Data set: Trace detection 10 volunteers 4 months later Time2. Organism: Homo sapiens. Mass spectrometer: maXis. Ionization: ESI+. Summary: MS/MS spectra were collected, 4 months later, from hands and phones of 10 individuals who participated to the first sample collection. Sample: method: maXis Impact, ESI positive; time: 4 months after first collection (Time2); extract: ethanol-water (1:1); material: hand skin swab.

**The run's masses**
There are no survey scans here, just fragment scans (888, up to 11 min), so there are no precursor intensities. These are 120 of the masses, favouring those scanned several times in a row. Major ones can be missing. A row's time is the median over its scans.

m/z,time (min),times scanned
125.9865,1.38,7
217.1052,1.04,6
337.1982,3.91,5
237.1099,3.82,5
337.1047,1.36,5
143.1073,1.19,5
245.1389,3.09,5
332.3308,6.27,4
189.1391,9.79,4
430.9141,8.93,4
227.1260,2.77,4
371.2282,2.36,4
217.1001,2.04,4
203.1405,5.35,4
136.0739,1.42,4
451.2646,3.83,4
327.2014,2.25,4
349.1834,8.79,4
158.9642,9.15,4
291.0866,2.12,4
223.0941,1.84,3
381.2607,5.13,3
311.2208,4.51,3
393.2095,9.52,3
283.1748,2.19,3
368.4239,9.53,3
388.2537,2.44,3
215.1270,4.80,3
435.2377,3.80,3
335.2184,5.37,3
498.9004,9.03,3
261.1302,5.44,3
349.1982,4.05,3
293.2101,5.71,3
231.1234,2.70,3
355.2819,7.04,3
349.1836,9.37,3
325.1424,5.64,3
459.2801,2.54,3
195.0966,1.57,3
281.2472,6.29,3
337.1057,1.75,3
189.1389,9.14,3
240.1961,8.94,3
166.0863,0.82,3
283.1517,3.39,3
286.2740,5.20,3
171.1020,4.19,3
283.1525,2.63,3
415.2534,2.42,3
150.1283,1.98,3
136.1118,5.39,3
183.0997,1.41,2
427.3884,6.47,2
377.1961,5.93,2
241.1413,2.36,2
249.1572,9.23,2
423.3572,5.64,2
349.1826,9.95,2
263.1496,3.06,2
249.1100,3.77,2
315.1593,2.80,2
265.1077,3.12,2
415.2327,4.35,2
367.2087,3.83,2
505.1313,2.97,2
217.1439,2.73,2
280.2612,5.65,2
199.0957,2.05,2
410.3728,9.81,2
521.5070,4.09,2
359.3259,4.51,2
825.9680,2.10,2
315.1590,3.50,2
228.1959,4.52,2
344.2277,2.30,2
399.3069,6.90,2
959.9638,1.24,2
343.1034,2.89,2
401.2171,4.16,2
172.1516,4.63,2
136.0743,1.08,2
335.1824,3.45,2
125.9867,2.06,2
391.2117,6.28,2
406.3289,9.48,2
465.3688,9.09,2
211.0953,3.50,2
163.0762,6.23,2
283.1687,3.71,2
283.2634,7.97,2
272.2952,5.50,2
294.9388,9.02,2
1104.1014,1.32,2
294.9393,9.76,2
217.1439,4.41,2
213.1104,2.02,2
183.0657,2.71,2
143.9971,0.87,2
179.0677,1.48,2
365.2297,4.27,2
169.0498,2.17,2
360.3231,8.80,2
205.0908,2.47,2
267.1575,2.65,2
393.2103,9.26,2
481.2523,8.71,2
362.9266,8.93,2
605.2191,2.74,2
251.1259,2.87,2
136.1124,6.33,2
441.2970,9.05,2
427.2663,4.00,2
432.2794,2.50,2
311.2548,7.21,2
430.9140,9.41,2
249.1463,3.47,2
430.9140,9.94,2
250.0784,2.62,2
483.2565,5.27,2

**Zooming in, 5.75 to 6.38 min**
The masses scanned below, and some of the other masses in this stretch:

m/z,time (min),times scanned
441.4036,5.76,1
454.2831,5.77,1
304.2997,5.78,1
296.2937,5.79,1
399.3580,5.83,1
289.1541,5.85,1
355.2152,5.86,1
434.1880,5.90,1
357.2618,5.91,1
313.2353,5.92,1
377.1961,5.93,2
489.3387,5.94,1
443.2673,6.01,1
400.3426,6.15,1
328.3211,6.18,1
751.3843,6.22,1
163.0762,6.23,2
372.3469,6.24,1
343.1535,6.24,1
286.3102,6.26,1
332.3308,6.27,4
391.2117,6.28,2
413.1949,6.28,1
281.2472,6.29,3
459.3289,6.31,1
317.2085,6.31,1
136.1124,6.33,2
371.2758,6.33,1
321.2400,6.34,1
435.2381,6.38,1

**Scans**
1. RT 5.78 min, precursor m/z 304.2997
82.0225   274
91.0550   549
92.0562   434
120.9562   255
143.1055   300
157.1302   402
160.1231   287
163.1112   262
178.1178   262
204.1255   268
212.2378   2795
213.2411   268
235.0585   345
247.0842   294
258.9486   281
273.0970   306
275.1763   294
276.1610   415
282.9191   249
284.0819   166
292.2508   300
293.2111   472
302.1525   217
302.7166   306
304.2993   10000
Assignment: The ion is C21H38N+.

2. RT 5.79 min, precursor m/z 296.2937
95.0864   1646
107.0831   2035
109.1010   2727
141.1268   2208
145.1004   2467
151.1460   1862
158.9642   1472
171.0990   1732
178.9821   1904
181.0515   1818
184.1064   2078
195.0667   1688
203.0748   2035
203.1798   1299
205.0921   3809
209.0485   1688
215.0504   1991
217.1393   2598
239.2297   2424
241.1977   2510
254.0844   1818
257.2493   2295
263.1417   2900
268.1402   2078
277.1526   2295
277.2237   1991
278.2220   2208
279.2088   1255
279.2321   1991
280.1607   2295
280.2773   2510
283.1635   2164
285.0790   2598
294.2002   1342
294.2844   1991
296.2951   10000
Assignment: Ion formula probably C19H38NO+. Another ion of the same compound would help confirm this. Some main peaks are unassigned, so the spectrum may be mixed.

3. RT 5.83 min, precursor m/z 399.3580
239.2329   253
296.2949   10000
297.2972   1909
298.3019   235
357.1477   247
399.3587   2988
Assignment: Likely pendecamaine, CCCCCCCCCCCCCCCC(=O)NCCC[N+](C)(C)CC(=O)[O-] or a close isomer (C23H46N2O3, [M+H]+). (p = 0.80). Likely class: Carboxylic acids and derivatives.
Peak formulas, by exact mass:
296.2949 C19H38NO+
399.3587 C23H47N2O3+ precursor

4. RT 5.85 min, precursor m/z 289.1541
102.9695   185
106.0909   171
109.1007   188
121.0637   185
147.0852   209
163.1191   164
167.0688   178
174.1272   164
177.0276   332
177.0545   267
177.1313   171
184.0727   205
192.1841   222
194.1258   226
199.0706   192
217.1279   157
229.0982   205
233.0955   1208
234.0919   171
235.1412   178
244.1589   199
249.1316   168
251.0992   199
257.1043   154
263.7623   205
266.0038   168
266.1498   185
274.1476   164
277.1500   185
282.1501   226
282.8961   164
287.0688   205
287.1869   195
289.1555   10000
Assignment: Ion formula probably C12H27NaO4P+. A better scan would help confirm this.

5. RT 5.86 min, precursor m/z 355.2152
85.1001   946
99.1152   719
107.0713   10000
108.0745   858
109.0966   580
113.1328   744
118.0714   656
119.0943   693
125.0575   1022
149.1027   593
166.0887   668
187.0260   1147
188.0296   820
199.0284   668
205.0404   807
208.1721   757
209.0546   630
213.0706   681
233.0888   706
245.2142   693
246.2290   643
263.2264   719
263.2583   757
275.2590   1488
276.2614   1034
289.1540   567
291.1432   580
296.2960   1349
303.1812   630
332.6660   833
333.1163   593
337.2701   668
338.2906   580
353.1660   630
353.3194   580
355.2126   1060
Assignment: [M+H]+ of C16H34O6S; a weak lead is 2-(2-dodecoxyethoxy)ethyl hydrogen sulfate, CCCCCCCCCCCCOCCOCCOS(=O)(=O)O or something close to it. A better scan would help confirm this. (p = 0.51).
Peak formulas, by exact mass:
85.1001 C6H13+
99.1152 C7H15+
107.0713 C4H11O3+
113.1328 C8H17+
187.0260 C4H11O6S+
199.0284 C5H11O6S+
275.2590 C16H35O3+ (SO3 lost)
355.2126 C16H35O6S+ precursor

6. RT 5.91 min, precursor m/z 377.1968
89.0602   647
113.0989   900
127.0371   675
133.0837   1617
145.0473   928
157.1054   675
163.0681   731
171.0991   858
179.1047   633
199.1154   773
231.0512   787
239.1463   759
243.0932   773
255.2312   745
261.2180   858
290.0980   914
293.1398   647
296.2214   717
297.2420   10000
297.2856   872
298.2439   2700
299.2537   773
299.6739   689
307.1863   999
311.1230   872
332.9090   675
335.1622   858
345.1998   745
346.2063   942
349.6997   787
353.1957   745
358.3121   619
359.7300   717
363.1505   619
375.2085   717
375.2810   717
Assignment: Elutes with scan 5, and the two masses fit one molecule, C16H34O6S, as [M+H]+ there and [M+Na]+ here. That would make the ion C16H34NaO6S+.
Peak formulas, by exact mass:
89.0602 C4H9O2+
145.0473 C4H10NaO4+
157.1054 C9H17S+
171.0991 C7H16NaO3+
199.1154 C11H19OS+
293.1398 C13H25O5S+
297.2420 C16H34NaO3+ (SO3 lost)
353.1957 C16H33O6S+ (HNa lost)
Chance of each structure for C16H34O6S [M+Na]+:
2-(2-dodecoxyethoxy)ethyl hydrogen sulfate, CCCCCCCCCCCCOCCOCCOS(=O)(=O)O (44%)
not listed (56%)

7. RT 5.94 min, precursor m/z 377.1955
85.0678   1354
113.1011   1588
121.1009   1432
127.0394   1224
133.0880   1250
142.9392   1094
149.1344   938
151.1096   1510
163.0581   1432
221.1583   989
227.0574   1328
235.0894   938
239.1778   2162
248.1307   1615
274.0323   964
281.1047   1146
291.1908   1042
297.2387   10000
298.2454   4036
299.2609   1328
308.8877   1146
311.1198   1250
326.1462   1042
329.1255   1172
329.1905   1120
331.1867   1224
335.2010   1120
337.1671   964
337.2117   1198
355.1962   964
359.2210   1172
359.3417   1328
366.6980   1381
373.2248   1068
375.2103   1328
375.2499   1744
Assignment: Appears at about the same time as scan 5, and the two masses fit one molecule, C16H34O6S, as [M+H]+ there and [M+Na]+ here. The ion is then C16H34NaO6S+.

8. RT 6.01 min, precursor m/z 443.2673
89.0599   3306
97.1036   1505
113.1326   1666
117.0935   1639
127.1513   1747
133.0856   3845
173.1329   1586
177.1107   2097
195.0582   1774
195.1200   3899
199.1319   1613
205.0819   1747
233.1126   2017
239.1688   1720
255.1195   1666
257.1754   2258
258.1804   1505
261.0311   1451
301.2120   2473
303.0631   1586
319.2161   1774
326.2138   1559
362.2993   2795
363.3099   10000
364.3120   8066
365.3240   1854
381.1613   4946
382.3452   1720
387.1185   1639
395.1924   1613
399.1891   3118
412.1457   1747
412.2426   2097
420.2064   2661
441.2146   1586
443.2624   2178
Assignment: Ion formula probably C20H43O8S+. A better scan would help confirm this. Some main peaks are unassigned, so the spectrum may be mixed.

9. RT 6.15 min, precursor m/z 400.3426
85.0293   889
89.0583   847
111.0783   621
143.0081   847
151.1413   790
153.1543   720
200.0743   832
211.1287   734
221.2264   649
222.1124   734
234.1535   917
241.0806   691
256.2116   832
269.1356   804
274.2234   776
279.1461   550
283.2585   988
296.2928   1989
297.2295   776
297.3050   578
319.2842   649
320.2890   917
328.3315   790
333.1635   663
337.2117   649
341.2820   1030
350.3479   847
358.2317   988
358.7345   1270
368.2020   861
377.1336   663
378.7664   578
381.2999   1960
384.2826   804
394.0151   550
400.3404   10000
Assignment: Ion formula probably C23H46NO4+.

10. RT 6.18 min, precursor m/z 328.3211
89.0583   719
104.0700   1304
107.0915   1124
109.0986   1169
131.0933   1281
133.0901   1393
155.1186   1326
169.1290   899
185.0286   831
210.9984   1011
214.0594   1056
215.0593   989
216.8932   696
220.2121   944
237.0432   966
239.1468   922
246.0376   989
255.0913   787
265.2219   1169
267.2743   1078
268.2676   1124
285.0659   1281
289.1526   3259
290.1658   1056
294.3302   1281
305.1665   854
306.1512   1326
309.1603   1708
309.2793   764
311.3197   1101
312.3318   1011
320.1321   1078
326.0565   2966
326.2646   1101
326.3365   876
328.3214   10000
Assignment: Ion formula probably C20H42NO2+. Some main peaks are unassigned, so the spectrum may be mixed.

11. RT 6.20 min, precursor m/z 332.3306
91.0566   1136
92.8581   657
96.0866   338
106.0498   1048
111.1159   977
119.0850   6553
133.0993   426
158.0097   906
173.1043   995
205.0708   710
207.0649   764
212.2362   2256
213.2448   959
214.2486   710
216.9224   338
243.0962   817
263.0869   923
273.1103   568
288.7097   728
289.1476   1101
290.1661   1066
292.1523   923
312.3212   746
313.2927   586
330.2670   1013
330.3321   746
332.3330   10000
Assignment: Ion formula probably C23H42N+.

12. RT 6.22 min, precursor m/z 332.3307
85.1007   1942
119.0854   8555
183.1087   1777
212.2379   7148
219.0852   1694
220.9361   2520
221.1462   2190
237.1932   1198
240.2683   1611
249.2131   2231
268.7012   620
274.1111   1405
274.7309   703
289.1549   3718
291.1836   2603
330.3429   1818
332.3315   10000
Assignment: Ion formula probably C23H42N+.

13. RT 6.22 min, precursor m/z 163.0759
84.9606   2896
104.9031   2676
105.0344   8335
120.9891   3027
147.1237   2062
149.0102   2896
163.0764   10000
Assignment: Ion formula probably C10H11O2+.

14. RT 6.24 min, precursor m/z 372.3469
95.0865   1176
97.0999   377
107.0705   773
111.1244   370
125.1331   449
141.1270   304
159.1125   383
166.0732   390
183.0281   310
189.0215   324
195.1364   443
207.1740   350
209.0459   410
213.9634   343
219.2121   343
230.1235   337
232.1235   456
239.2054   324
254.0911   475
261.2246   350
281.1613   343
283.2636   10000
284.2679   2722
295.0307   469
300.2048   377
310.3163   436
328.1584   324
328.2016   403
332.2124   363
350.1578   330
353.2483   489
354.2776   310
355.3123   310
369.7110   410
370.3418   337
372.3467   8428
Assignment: Ion formula probably C22H46NO3+. (p = 0.63).
Peak formulas, by exact mass:
95.0865 C7H11+
107.0705 C4H11O3+
125.1331 C9H17+
195.1364 C12H19O2+
283.2636 C18H35O2+ (C4H11NO lost)
372.3467 C22H46NO3+ precursor

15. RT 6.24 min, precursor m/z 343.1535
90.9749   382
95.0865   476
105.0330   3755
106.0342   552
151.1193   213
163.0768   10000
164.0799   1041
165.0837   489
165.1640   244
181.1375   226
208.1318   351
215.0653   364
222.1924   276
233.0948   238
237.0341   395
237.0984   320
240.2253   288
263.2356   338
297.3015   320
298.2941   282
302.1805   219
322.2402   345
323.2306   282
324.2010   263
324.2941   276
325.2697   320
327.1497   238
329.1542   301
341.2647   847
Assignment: [M+H]+ of C20H22O5; a weak lead is Di(propylene glycol) dibenzoate, CC(COCC(C)OC(=O)c1ccccc1)OC(=O)c1ccccc1 or something close to it. A better scan would help confirm this. (p = 0.66).
Peak formulas, by exact mass:
95.0865 C7H11+
105.0330 C7H5O+
163.0768 C10H11O2+
Chance of each structure for C20H22O5 [M+H]+:
Di(propylene glycol) dibenzoate, CC(COCC(C)OC(=O)c1ccccc1)OC(=O)c1ccccc1 (44%)
2-(2-benzoyloxypropoxy)propyl benzoate, CC(COC(=O)c1ccccc1)OCC(C)OC(=O)c1ccccc1 (7%)
3-(3-benzoyloxypropoxy)propyl benzoate, O=C(OCCCOCCCOC(=O)c1ccccc1)c1ccccc1 (6%)
not listed (43%)

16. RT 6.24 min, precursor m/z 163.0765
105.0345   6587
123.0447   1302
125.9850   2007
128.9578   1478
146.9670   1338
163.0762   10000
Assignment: Ion formula probably C10H11O2+. (p = 0.64).
Peak formulas, by exact mass:
105.0345 C7H5O+ (C3H6O lost)
123.0447 C7H7O2+ (C3H4 lost)
163.0762 C10H11O2+ precursor
Chance of each structure for C10H10O2 [M+H]+:
Allyl benzoate, C=CCOC(=O)c1ccccc1 (35%)
cyclopropyl benzoate, O=C(OC1CC1)c1ccccc1 (6%)
prop-1-en-2-yl benzoate, C=C(C)OC(=O)c1ccccc1 (6%)
not listed (53%)

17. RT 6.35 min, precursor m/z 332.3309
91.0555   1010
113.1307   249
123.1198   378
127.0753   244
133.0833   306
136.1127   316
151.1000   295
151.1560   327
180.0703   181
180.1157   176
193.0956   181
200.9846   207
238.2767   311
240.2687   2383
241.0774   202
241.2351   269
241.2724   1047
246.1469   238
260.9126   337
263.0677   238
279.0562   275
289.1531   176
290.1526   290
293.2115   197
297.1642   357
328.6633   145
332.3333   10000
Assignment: [M]+ of C23H42N; a weak lead is Benzyl-dimethyl-tetradecylammonium, CCCCCCCCCCCCCC[N+](C)(C)Cc1ccccc1 or something close to it.

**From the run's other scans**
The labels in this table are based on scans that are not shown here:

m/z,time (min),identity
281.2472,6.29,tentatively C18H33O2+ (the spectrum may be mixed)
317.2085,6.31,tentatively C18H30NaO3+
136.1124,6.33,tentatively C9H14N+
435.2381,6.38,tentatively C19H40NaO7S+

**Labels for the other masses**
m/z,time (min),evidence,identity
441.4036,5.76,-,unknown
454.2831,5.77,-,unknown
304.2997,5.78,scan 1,probably C21H38N+
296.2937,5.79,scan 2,tentatively C19H38NO+ (the spectrum may be mixed)
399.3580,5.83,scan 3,"likely pendecamaine or an isomer, C23H46N2O3 [M+H]+, usually a lab contaminant"
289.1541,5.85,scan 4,tentatively C12H27NaO4P+
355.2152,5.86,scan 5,"tentatively 2-(2-dodecoxyethoxy)ethyl hydrogen sulfate or an isomer, C16H34O6S [M+H]+, usually a lab contaminant"
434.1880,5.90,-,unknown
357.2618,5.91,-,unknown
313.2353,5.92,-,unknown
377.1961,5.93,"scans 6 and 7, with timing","probably [M+Na]+ of the molecule that gives 355.2152 (tentatively 2-(2-dodecoxyethoxy)ethyl hydrogen sulfate or an isomer), usually a lab contaminant"
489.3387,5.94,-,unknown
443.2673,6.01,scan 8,tentatively C20H43O8S+ (the spectrum may be mixed)
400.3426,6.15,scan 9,tentatively C23H46NO4+
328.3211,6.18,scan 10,tentatively C20H42NO2+ (the spectrum may be mixed)
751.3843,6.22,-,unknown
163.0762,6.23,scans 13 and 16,tentatively C10H11O2+
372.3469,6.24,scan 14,tentatively C22H46NO3+
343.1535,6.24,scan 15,"tentatively Di(propylene glycol) dibenzoate or an isomer, C20H22O5 [M+H]+, usually a lab contaminant"
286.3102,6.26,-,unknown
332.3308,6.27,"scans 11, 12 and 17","tentatively Benzyl-dimethyl-tetradecylammonium or an isomer, C23H42N [M]+, usually a lab contaminant"
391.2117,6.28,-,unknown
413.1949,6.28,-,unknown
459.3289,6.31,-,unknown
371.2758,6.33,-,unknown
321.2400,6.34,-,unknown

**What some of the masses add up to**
- At 5.86 min, 2 masses probably come from one molecule, tentatively 2-(2-dodecoxyethoxy)ethyl hydrogen sulfate or an isomer (C16H34O6S), usually a lab contaminant: 355.2152 [M+H]+ and 377.1961 [M+Na]+.